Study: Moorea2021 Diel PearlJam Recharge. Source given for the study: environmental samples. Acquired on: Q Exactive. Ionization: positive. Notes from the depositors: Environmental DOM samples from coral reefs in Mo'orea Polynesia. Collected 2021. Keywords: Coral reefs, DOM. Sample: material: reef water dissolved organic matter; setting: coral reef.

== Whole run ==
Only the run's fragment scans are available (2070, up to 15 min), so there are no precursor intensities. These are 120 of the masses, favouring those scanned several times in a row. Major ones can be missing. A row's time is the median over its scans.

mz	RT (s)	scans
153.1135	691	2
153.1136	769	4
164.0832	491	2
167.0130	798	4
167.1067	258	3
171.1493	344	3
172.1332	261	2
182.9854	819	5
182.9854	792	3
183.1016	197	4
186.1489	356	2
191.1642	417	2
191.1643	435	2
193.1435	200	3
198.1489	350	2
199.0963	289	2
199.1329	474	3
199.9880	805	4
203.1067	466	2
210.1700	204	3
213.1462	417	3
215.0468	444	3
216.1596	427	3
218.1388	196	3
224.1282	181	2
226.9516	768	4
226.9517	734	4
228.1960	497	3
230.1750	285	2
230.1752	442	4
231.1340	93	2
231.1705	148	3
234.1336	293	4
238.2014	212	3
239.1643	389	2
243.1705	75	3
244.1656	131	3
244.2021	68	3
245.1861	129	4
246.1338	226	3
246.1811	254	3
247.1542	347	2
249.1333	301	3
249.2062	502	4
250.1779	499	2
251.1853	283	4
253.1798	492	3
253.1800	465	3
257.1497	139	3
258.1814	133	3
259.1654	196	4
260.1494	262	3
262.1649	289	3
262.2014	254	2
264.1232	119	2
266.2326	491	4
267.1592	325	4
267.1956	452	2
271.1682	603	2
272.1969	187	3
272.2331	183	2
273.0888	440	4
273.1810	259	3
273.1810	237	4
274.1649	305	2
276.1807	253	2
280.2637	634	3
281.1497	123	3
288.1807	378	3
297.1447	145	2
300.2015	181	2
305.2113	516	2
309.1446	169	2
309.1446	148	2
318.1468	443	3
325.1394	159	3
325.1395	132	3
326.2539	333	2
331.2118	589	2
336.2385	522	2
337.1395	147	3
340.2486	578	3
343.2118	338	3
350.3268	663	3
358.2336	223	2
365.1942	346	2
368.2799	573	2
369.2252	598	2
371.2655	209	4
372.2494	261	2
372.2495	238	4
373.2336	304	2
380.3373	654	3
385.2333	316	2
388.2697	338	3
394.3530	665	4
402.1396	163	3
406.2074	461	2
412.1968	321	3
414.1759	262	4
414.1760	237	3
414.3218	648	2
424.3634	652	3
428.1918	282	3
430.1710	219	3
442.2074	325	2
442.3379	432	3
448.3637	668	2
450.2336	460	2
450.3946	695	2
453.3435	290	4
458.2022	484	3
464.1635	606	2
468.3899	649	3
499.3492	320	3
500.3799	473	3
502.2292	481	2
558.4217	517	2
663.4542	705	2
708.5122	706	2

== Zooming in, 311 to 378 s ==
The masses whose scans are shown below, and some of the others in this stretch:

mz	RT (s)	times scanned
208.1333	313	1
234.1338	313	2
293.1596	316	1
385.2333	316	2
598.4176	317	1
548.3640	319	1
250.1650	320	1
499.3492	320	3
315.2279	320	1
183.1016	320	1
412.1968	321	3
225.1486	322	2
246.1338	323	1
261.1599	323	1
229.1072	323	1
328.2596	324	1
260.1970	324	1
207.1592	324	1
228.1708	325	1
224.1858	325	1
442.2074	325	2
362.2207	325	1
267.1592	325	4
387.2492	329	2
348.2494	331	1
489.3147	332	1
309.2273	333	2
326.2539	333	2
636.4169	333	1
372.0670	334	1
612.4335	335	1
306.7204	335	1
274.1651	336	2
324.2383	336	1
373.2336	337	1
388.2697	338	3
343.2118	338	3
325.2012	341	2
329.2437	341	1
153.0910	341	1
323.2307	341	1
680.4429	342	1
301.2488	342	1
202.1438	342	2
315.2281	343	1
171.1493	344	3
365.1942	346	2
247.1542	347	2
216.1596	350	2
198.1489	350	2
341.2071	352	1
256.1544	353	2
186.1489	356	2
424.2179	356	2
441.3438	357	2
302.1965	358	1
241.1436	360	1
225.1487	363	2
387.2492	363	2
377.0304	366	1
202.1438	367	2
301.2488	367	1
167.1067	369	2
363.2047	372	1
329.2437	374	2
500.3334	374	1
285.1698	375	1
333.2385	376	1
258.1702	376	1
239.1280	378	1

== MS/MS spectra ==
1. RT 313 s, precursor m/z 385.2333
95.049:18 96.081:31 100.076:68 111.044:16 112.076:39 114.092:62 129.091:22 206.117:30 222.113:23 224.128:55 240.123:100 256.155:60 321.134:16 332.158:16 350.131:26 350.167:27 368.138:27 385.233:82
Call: Ion C19H33N2O6+, likely [M+H]+ of C19H32N2O6; structure open.
Assigned peaks:
  385.233 C19H33N2O6+ (precursor)
  256.155 C13H22NO4+
  240.123 C12H18NO4+
  224.128 C12H18NO3+
  222.113 C12H16NO3+
  206.117 C12H16NO2+
  129.091 C7H13O2+
  114.092 C6H12NO+
  112.076 C6H10NO+
  111.044 C6H7O2+
  100.076 C5H10NO+
  96.081 C6H10N+
  95.049 C6H7O+

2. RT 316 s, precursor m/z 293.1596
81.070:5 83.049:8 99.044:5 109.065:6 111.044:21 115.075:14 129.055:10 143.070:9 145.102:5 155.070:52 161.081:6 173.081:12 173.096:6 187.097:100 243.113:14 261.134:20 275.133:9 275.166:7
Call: Ion C13H25O7+, likely [M+H]+ of C13H24O7; structure open.
Assigned peaks:
  261.134 C12H21O6+
  187.097 C9H15O4+
  173.096 C12H13O+
  173.081 C8H13O4+
  161.081 C7H13O4+
  155.070 C8H11O3+
  145.102 C11H13+
  143.070 C7H11O3+
  129.055 C6H9O3+
  115.075 C6H11O2+
  111.044 C6H7O2+
  109.065 C7H9O+
  99.044 C5H7O2+
  83.049 C5H7O+
  81.070 C6H9+

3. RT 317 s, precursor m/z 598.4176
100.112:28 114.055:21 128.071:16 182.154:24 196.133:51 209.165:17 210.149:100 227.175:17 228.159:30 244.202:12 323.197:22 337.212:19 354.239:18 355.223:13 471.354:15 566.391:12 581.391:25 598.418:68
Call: Ion C30H56N5O7+, likely [M+H]+ of C30H55N5O7; structure open. Likely class: Fatty Acyls.
Assigned peaks:
  598.418 C30H56N5O7+ (precursor)
  581.391 C30H53N4O7+
  566.391 C29H52N5O6+
  471.354 C24H47N4O5+
  355.223 C18H31N2O5+
  354.239 C18H32N3O4+
  337.212 C18H29N2O4+
  323.197 C17H27N2O4+
  244.202 C12H26N3O2+
  228.159 C12H22NO3+
  227.175 C12H23N2O2+
  210.149 C12H20NO2+
  209.165 C12H21N2O+
  196.133 C11H18NO2+
  182.154 C11H20NO+
  128.071 C6H10NO2+
  114.055 C5H8NO2+
  100.112 C6H14N+

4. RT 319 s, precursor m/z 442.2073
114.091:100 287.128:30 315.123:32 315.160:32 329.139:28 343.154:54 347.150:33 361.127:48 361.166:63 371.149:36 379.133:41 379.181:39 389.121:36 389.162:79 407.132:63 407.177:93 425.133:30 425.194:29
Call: Composition C21H32NO9+; not identified further.
Assigned peaks:
  371.149 C21H23O6+
  361.166 C20H25O6+
  347.150 C19H23O6+
  343.154 C20H23O5+
  329.139 C19H21O5+
  315.160 C19H23O4+
  315.123 C18H19O5+

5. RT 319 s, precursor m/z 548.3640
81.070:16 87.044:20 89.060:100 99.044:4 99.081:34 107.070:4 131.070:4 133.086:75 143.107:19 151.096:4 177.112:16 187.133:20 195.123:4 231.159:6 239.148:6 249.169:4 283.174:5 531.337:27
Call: Ion C24H54NO12+, likely [M+NH4]+ of C24H50O12; structure open. Likely class: Organooxygen compounds.
Assigned peaks:
  531.337 C24H51O12+
  239.148 C10H23O6+
  231.159 C12H23O4+
  195.123 C8H19O5+
  187.133 C10H19O3+
  177.112 C8H17O4+
  143.107 C8H15O2+
  133.086 C6H13O3+
  99.081 C6H11O+
  99.044 C5H7O2+
  89.060 C4H9O2+
  87.044 C4H7O2+
  81.070 C6H9+

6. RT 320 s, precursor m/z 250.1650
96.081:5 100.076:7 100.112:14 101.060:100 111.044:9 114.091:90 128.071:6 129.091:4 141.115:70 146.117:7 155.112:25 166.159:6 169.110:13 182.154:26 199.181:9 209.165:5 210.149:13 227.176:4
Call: Composition C11H24NO5+; not identified further. This ion alone may not settle the call.
Assigned peaks:
  111.044 C6H7O2+
  101.060 C5H9O2+

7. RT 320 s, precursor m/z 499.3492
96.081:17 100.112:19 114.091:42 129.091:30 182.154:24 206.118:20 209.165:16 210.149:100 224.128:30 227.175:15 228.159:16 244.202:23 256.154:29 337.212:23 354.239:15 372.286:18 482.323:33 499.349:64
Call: Ion C25H47N4O6+, likely [M+H]+ of C25H46N4O6; structure open.
Assigned peaks:
  499.349 C25H47N4O6+ (precursor)
  482.323 C25H44N3O6+
  372.286 C19H38N3O4+
  354.239 C18H32N3O4+
  337.212 C18H29N2O4+
  256.154 C13H22NO4+
  244.202 C12H26N3O2+
  228.159 C12H22NO3+
  227.175 C12H23N2O2+
  224.128 C12H18NO3+
  210.149 C12H20NO2+
  209.165 C12H21N2O+
  206.118 C12H16NO2+
  182.154 C11H20NO+
  129.091 C7H13O2+
  114.091 C6H12NO+
  100.112 C6H14N+
  96.081 C6H10N+

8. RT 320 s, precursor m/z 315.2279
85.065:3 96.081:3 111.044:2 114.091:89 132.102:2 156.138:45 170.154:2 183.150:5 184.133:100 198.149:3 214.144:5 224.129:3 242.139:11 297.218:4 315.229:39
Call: Ion C16H31N2O4+, likely [M+H]+ of C16H30N2O4; structure open. Likely class: Fatty Acyls.
Assigned peaks:
  315.229 C16H31N2O4+ (precursor)
  242.139 C12H20NO4+
  214.144 C11H20NO3+
  184.133 C10H18NO2+
  183.150 C10H19N2O+
  156.138 C9H18NO+
  114.091 C6H12NO+
Chance of each structure for C16H30N2O4 [M+H]+:
  CCCCNC(=O)CCCCC(=O)NCCCCCC(=O)O (in silico) (0.21)
  other (0.79)

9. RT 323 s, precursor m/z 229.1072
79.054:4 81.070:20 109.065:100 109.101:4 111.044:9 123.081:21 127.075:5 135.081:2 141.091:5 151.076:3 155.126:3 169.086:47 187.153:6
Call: Composition C11H17O5+; not identified further.
Assigned peaks:
  169.086 C9H13O3+
  141.091 C8H13O2+
  127.075 C7H11O2+
  123.081 C8H11O+
  111.044 C6H7O2+
  109.101 C8H13+
  109.065 C7H9O+
  81.070 C6H9+

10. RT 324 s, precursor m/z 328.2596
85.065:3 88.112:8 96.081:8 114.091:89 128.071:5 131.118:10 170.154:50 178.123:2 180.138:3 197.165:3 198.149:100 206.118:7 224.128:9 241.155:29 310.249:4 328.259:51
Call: Ion C17H34N3O3+, likely [M+H]+ of C17H33N3O3; structure open.
Assigned peaks:
  328.259 C17H34N3O3+ (precursor)
  241.155 C12H21N2O3+
  198.149 C11H20NO2+
  170.154 C10H20NO+
  131.118 C6H15N2O+
  128.071 C6H10NO2+
  114.091 C6H12NO+
  96.081 C6H10N+
  88.112 C5H14N+

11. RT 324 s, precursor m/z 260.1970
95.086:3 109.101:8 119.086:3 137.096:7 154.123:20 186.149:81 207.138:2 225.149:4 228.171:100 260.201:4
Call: Tentative formulas, best first: C12H26N3O3+ 0.51. Top candidate: [M+H]+ of C12H25N3O3. If C12H26N3O3+: fragment formulas: 228.171 C11H22N3O2+, 186.149 C10H20NO2+, 154.123 C9H16NO+, 137.096 C9H13O+, 109.101 C8H13+. Neutral losses: CH4O to 228.171.

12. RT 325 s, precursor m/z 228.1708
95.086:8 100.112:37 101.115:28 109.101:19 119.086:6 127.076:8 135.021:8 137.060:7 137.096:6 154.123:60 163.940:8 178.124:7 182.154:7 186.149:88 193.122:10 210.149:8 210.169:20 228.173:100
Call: Tentative formulas, best first: C11H22N3O2+ 0.16. Fragments with one fitting formula: 154.123 C9H16NO+, 137.096 C9H13O+, 127.076 C7H11O2+, 119.086 C9H11+, 109.101 C8H13+, 100.112 C6H14N+, 95.086 C7H11+.

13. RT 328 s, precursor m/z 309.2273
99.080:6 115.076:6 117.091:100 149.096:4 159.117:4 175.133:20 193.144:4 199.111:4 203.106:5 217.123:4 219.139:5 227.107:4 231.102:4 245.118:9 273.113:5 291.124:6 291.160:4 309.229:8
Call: Ion C15H33O6+, likely [M+H]+ of C15H32O6; structure open.
Assigned peaks:
  309.229 C15H33O6+ (precursor)
  175.133 C9H19O3+
  117.091 C6H13O2+
  115.076 C6H11O2+
  99.080 C6H11O+

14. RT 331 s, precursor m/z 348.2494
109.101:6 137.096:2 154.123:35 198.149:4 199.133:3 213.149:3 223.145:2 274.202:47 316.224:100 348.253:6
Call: Tentative formulas, best first: C16H34N3O5+ 0.49. Neutral losses: CH4O to 316.224. Fragments with one fitting formula: 154.123 C9H16NO+, 109.101 C8H13+.

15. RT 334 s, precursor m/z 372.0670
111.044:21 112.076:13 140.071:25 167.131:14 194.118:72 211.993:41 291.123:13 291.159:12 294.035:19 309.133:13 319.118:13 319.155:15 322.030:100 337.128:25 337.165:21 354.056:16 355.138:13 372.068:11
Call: Tentative formulas, best first: C16H19ClNO5S+ 0.25; C15H19NO6PS+ 0.14. Neutral losses: H2O to 354.056. Fragments with one fitting formula: 140.071 C7H10NO2+, 112.076 C6H10NO+, 111.044 C6H7O2+.

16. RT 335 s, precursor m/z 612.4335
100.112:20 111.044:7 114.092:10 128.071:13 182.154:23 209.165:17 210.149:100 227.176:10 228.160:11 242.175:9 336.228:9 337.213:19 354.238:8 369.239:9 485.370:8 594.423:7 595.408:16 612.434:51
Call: Ion C31H58N5O7+, likely [M+H]+ of C31H57N5O7; structure open. Likely class: Fatty Acyls.
Assigned peaks:
  612.434 C31H58N5O7+ (precursor)
  595.408 C31H55N4O7+
  594.423 C31H56N5O6+
  485.370 C25H49N4O5+
  369.239 C19H33N2O5+
  354.238 C18H32N3O4+
  337.213 C18H29N2O4+
  336.228 C18H30N3O3+
  242.175 C13H24NO3+
  228.160 C12H22NO3+
  227.176 C12H23N2O2+
  210.149 C12H20NO2+
  209.165 C12H21N2O+
  182.154 C11H20NO+
  128.071 C6H10NO2+
  114.092 C6H12NO+
  111.044 C6H7O2+
  100.112 C6H14N+

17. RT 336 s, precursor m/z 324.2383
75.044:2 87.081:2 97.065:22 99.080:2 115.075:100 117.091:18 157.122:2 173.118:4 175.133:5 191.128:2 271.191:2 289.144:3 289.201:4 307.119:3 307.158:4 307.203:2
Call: Ion C15H34NO6+, likely [M+NH4]+ of C15H30O6; structure open.
Assigned peaks:
  175.133 C9H19O3+
  173.118 C9H17O3+
  117.091 C6H13O2+
  115.075 C6H11O2+
  97.065 C6H9O+

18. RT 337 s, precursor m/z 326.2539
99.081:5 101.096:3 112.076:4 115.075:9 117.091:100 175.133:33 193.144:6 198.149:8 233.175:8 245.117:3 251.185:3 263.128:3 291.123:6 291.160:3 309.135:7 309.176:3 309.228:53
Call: Elutes with scan 13, and the two masses fit one molecule, C15H32O6, as [M+H]+ there and [M+NH4]+ here. So this ion is probably C15H36NO6+.
Assigned peaks:
  309.228 C15H33O6+
  233.175 C12H25O4+
  193.144 C9H21O4+
  175.133 C9H19O3+
  117.091 C6H13O2+
  115.075 C6H11O2+
  99.081 C6H11O+

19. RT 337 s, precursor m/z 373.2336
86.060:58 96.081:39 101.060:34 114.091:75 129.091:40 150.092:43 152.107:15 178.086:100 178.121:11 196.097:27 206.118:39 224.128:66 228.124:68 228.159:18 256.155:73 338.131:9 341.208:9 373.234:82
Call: Ion C18H33N2O6+, likely [M+H]+ of C18H32N2O6; structure open. Likely class: Carboxylic acids and derivatives.
Assigned peaks:
  373.234 C18H33N2O6+ (precursor)
  341.208 C17H29N2O5+
  256.155 C13H22NO4+
  228.159 C12H22NO3+
  228.124 C11H18NO4+
  224.128 C12H18NO3+
  196.097 C10H14NO3+
  178.086 C10H12NO2+
  152.107 C9H14NO+
  150.092 C9H12NO+
  129.091 C7H13O2+
  114.091 C6H12NO+
  101.060 C5H9O2+
  96.081 C6H10N+
  86.060 C4H8NO+

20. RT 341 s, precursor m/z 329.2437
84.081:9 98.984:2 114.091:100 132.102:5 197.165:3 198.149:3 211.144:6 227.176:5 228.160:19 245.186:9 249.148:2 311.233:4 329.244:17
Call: Ion C17H33N2O4+, likely [M+H]+ of C17H32N2O4; structure open. Likely class: Fatty Acyls.
Assigned peaks:
  329.244 C17H33N2O4+ (precursor)
  245.186 C12H25N2O3+
  228.160 C12H22NO3+
  227.176 C12H23N2O2+
  211.144 C11H19N2O2+
  132.102 C6H14NO2+
  114.091 C6H12NO+
  84.081 C5H10N+

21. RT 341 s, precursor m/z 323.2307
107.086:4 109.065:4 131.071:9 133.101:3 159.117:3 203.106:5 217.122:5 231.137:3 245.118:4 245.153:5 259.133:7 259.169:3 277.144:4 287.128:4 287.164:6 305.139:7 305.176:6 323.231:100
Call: Composition C16H32N2NaO3+; not identified further. This ion alone may not settle the call.

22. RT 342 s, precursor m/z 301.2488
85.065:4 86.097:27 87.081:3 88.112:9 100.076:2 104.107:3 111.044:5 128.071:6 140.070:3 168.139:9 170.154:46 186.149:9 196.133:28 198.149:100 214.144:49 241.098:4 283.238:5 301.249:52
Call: Ion C16H33N2O3+, likely [M+H]+ of C16H32N2O3; structure open. Likely class: Fatty Acyls.
Assigned peaks:
  301.249 C16H33N2O3+ (precursor)
  283.238 C16H31N2O2+
  214.144 C11H20NO3+
  198.149 C11H20NO2+
  186.149 C10H20NO2+
  170.154 C10H20NO+
  168.139 C10H18NO+
  128.071 C6H10NO2+
  111.044 C6H7O2+
  88.112 C5H14N+
  86.097 C5H12N+
  85.065 C5H9O+
Chance of each structure for C16H32N2O3 [M+H]+:
  CCCCCNC(=O)CCCCC(=O)NCCCCCO (in silico) (0.18)
  other (0.82)

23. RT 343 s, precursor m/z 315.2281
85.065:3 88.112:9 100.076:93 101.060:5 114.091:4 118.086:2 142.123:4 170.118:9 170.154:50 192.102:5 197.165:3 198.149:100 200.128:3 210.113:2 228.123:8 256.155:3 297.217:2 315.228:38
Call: Composition C16H31N2O4+; not identified further.
Assigned peaks:
  315.228 C16H31N2O4+ (precursor)
  228.123 C11H18NO4+
  198.149 C11H20NO2+
  170.154 C10H20NO+
  170.118 C9H16NO2+
  142.123 C8H16NO+
  101.060 C5H9O2+
  100.076 C5H10NO+
  88.112 C5H14N+

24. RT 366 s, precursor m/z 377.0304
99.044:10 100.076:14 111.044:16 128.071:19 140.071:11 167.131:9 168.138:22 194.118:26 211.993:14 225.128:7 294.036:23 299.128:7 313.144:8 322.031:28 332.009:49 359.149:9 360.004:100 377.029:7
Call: Tentative formulas, best first: C17H15BrFN2O2+ 0.29. Neutral losses: NH3 to 360.004, CH3NO to 332.009. Fragments with one fitting formula: 168.138 C10H18NO+, 140.071 C7H10NO2+, 128.071 C6H10NO2+, 111.044 C6H7O2+, 100.076 C5H10NO+, 99.044 C5H7O2+.

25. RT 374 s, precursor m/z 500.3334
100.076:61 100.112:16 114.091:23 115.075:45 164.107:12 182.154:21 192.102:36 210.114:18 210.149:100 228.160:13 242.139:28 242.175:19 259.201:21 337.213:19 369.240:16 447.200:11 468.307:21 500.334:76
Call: Ion C25H46N3O7+, likely [M+H]+ of C25H45N3O7; structure open.
Assigned peaks:
  500.334 C25H46N3O7+ (precursor)
  468.307 C24H42N3O6+
  337.213 C18H29N2O4+
  259.201 C13H27N2O3+
  242.175 C13H24NO3+
  242.139 C12H20NO4+
  228.160 C12H22NO3+
  210.149 C12H20NO2+
  192.102 C11H14NO2+
  182.154 C11H20NO+
  164.107 C10H14NO+
  115.075 C6H11O2+
  114.091 C6H12NO+
  100.112 C6H14N+
  100.076 C5H10NO+

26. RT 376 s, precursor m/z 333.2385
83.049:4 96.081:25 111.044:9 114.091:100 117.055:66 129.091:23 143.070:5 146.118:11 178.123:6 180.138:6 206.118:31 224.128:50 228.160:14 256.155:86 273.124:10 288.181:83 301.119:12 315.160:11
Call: Ion C16H33N2O5+, likely [M+NH4]+ of C16H29NO5; structure open.
Assigned peaks:
  288.181 C14H26NO5+
  256.155 C13H22NO4+
  228.160 C12H22NO3+
  180.138 C11H18NO+
  178.123 C11H16NO+
  146.118 C7H16NO2+
  143.070 C7H11O3+
  129.091 C7H13O2+
  117.055 C5H9O3+
  114.091 C6H12NO+
  111.044 C6H7O2+
  96.081 C6H10N+
  83.049 C5H7O+

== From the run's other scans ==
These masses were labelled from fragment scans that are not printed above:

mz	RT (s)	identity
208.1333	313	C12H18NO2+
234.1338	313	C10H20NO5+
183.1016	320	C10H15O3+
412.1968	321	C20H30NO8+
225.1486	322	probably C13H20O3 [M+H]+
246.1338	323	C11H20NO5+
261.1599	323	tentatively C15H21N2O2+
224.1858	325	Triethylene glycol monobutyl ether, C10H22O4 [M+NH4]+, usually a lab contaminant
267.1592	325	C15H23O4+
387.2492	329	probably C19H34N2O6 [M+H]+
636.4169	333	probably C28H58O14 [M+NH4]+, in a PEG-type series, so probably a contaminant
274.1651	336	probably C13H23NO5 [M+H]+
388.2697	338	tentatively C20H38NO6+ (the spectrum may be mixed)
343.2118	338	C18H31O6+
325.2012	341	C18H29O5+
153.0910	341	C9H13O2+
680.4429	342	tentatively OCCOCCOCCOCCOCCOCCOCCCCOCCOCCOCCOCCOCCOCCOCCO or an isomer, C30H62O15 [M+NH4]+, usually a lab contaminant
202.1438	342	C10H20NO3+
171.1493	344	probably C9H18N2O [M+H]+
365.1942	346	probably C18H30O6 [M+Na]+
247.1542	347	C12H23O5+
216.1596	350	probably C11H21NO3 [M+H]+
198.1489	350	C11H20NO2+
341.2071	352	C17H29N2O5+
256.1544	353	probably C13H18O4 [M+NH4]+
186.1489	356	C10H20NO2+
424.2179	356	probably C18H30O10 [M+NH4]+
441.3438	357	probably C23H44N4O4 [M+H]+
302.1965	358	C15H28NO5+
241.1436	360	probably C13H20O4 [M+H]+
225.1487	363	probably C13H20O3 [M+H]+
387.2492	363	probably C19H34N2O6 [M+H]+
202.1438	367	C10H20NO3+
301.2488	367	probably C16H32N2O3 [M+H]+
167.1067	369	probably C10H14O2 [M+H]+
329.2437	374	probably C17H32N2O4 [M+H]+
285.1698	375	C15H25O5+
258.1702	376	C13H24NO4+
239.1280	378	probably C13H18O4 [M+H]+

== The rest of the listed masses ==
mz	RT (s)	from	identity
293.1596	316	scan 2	probably C13H24O7 [M+H]+
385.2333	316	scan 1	probably C19H32N2O6 [M+H]+
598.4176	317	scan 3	probably C30H55N5O7 [M+H]+
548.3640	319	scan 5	probably C24H50O12 [M+NH4]+, in a PEG-type series, so probably a contaminant
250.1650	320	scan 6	probably C11H24NO5+
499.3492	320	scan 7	probably C25H46N4O6 [M+H]+
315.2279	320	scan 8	probably C16H30N2O4 [M+H]+
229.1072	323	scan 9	C11H17O5+
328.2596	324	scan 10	probably C17H33N3O3 [M+H]+
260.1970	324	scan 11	unlabelled
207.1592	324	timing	probably [M+H]+ of the molecule that gives 224.1858 (Triethylene glycol monobutyl ether), usually a lab contaminant
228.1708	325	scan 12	unlabelled
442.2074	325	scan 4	C21H32NO9+
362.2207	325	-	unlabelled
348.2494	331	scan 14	unlabelled
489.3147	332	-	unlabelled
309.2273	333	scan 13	probably C15H32O6 [M+H]+
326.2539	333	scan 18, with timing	probably [M+NH4]+ of the molecule that gives 309.2273 (C15H32O6)
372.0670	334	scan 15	unlabelled
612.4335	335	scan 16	probably C31H57N5O7 [M+H]+
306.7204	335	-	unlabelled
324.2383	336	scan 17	probably C15H30O6 [M+NH4]+
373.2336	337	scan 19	probably C18H32N2O6 [M+H]+
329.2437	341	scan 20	probably C17H32N2O4 [M+H]+
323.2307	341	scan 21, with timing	probably [M+Na]+ of the molecule that gives 301.2488 (C16H32N2O3)
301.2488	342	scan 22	probably C16H32N2O3 [M+H]+
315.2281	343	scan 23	C16H31N2O4+
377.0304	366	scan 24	unlabelled
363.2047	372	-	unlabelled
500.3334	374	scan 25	probably C25H45N3O7 [M+H]+
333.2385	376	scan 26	probably C16H29NO5 [M+NH4]+

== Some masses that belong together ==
- At 325 s, 2 masses probably come from one molecule, Triethylene glycol monobutyl ether (C10H22O4), usually a lab contaminant: 224.1858 [M+NH4]+ and 207.1592 [M+H]+.
- At 333 s, 2 masses probably come from one molecule, C15H32O6: 309.2273 [M+H]+ and 326.2539 [M+NH4]+.
- At 342 s, 2 masses probably come from one molecule, C16H32N2O3: 301.2488 [M+H]+ and 323.2307 [M+Na]+.